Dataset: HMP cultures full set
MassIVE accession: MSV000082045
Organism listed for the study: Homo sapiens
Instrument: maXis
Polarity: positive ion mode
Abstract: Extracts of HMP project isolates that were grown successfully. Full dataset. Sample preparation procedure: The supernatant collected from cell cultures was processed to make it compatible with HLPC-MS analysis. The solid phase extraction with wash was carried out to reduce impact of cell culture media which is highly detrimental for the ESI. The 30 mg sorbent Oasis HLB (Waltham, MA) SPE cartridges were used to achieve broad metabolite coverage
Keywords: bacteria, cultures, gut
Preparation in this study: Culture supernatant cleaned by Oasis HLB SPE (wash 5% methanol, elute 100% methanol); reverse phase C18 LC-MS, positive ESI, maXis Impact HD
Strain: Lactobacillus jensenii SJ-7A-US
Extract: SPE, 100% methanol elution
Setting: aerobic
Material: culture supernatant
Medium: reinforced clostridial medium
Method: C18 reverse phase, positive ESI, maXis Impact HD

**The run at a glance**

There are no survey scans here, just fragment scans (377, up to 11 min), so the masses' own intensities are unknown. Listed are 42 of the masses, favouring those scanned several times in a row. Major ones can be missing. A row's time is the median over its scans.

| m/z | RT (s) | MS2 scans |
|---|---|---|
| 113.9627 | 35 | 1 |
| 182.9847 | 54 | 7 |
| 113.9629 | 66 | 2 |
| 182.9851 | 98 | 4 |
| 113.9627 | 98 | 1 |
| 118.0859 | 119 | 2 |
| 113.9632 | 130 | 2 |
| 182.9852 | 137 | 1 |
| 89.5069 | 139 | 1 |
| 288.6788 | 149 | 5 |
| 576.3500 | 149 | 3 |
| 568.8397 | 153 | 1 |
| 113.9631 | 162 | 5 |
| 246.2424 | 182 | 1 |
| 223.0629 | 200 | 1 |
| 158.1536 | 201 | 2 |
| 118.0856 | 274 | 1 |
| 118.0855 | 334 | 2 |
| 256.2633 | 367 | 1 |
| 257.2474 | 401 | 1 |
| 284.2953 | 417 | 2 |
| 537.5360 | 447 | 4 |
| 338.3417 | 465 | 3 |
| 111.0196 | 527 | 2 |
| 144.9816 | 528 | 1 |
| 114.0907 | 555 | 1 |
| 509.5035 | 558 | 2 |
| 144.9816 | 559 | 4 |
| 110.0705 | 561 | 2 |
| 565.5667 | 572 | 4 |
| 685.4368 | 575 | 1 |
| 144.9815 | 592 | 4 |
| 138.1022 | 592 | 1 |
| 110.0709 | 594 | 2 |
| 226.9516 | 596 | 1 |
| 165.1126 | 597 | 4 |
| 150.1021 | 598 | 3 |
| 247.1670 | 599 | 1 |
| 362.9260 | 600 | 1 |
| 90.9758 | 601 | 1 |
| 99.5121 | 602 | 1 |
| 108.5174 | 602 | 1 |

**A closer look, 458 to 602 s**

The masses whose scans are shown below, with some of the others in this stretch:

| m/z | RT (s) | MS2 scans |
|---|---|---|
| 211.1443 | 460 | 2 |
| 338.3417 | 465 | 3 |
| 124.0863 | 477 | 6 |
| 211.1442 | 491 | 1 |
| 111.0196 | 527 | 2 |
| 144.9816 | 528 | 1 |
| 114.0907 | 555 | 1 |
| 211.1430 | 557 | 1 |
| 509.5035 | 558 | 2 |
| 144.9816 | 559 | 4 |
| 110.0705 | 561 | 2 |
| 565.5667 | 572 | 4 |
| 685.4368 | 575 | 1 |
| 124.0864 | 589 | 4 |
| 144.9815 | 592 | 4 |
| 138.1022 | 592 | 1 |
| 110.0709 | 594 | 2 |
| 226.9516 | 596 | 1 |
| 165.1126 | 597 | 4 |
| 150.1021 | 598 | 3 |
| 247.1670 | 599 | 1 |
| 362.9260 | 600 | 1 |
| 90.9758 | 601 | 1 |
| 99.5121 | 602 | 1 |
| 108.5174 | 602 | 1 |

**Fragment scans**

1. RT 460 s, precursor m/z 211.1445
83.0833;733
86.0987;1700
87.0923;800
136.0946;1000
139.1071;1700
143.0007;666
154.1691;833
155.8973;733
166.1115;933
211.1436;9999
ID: The ion is C11H19N2O2+. A better scan would help confirm this.

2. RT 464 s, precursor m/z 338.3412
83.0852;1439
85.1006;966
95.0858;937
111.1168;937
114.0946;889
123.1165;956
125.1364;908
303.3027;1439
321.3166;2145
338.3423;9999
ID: Likely the lipid FA 22:1 amide (C22H43NO, [M+H]+).
Peak assignments:
  338.3423: C22H44NO+ (precursor)
  321.3166: C22H41O+ loss of NH3
  303.3027: C22H39+ loss of H2O + NH3
  123.1165: C9H15+
  111.1168: C8H15+
  95.0858: C7H11+
  85.1006: C6H13+
  83.0852: C6H11+

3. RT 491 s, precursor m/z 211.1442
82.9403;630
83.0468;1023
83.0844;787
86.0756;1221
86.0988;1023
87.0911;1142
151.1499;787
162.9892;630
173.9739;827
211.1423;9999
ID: The ion is C11H19N2O2+. A better scan would help confirm this.

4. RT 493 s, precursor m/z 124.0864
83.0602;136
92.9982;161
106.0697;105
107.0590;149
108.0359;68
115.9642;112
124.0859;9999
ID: The ion is C6H10N3+.

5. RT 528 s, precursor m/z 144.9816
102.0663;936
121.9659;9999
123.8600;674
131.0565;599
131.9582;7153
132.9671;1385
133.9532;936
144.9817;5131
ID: Likely iron adduct ion: FeC3H7NO2+.

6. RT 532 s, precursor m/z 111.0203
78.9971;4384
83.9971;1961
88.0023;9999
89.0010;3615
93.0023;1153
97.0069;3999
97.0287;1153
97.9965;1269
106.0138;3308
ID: Best ion formula, uncertain: C2H8O3P+. A better scan would help confirm this. Much of the strong signal is not assigned to this ion.

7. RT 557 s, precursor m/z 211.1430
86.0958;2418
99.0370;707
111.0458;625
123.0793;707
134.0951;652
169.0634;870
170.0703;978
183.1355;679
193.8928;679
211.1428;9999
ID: The ion is C11H19N2O2+. A better scan would help confirm this.

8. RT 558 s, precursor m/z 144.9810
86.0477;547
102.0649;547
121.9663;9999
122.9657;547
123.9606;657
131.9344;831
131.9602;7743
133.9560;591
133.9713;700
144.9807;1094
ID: Likely inorganic or metal-containing ion.

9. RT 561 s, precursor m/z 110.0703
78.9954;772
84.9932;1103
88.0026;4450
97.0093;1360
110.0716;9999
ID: The ion is C5H8N3+. A better scan would help confirm this.

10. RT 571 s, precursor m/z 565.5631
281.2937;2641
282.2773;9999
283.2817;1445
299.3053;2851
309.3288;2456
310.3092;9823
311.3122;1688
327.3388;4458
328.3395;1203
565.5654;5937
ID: [M+H]+ of C36H72N2O2; probably N-[2-(hexadecanoylamino)ethyl]octadecanamide, CCCCCCCCCCCCCCCCCC(=O)NCCNC(=O)CCCCCCCCCCCCCCC or a near isomer. Likely class: Fatty Acyls. A better scan would help confirm this.
Peak assignments:
  565.5654: C36H73N2O2+ (precursor)
  310.3092: C20H40NO+
  299.3053: C18H39N2O+
  282.2773: C18H36NO+
  281.2937: C18H37N2+

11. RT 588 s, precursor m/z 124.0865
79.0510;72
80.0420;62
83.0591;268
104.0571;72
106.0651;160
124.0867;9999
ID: The ion is C6H10N3+.

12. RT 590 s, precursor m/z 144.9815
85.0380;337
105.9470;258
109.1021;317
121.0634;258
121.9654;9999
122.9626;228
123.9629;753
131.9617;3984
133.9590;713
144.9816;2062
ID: Likely inorganic or metal-containing ion.

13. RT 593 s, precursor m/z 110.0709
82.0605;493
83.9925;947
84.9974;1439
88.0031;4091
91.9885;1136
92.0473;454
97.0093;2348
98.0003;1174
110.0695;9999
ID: The ion is C5H8N3+. A better scan would help confirm this.

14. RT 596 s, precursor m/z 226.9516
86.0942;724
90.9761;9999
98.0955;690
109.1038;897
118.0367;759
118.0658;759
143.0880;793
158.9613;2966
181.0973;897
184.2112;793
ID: Likely salt cluster ion. A better scan would help confirm this.

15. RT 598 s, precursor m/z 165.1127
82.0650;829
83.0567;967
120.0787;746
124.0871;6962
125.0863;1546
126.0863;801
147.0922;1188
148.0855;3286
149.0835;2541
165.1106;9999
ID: Neutral losses: NH3 to 148.0855. By mass alone: 82.0650 C5H8N+.

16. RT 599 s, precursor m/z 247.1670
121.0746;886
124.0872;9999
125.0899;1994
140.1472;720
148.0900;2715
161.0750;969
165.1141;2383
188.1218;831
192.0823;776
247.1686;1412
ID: The ion is C12H19N6+. A better scan would help confirm this.
Peak assignments:
  247.1686: C12H19N6+ (precursor)
  165.1141: C8H13N4+ loss of C4H6N2
  124.0872: C6H10N3+
  121.0746: C7H9N2+

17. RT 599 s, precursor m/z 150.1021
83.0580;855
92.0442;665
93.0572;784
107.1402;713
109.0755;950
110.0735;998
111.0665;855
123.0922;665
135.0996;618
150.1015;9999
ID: The ion is C8H12N3+. A better scan would help confirm this.

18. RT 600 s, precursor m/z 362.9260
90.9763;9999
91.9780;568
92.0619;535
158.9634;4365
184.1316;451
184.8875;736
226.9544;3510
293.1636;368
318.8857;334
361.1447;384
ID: Likely salt cluster ion.

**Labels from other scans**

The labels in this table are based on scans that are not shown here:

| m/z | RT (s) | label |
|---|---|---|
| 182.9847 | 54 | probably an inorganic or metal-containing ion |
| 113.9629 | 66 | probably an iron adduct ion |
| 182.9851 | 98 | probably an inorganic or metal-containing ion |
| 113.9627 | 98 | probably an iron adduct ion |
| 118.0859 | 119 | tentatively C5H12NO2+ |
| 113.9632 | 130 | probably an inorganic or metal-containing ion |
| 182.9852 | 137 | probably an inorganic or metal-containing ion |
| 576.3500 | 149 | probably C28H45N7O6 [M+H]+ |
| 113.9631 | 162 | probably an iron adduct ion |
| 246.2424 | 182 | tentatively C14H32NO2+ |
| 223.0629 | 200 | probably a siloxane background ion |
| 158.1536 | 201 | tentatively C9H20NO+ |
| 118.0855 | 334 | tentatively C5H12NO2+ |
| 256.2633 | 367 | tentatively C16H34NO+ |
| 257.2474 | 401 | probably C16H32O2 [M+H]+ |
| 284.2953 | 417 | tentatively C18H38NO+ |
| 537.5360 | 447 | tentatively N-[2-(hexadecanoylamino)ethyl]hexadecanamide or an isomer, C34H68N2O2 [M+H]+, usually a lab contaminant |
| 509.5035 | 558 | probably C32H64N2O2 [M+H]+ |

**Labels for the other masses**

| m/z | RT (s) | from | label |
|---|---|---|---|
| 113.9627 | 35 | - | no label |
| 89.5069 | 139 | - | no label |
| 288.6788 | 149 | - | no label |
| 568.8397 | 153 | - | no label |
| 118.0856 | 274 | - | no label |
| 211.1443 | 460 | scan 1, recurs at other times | probably C11H19N2O2+ (perhaps background, or a peak's tail) |
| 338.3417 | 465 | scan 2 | likely FA 22:1 amide, C22H43NO [M+H]+, usually a lab contaminant |
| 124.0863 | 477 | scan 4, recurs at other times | probably C6H10N3+ (perhaps background, or a peak's tail) |
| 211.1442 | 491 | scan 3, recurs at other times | probably C11H19N2O2+ (perhaps background, or a peak's tail) |
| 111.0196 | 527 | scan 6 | tentatively C2H8O3P+ (the spectrum may be mixed) |
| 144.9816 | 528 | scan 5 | probably an iron adduct ion |
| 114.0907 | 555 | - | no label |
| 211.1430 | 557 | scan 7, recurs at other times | probably C11H19N2O2+ (perhaps background, or a peak's tail) |
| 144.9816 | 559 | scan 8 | probably an inorganic or metal-containing ion |
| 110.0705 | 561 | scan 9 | probably C5H8N3+ |
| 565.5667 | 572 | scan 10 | likely N-[2-(hexadecanoylamino)ethyl]octadecanamide or an isomer, C36H72N2O2 [M+H]+, usually a lab contaminant |
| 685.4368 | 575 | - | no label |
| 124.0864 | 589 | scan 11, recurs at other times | probably C6H10N3+ (perhaps background, or a peak's tail) |
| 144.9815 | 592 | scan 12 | probably an inorganic or metal-containing ion |
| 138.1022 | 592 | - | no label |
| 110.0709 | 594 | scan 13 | probably C5H8N3+ |
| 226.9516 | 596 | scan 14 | probably a salt cluster ion |
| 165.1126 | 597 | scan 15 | no label |
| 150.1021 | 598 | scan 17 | probably C8H12N3+ |
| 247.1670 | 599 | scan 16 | probably C12H19N6+ |
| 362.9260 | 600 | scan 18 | probably a salt cluster ion |
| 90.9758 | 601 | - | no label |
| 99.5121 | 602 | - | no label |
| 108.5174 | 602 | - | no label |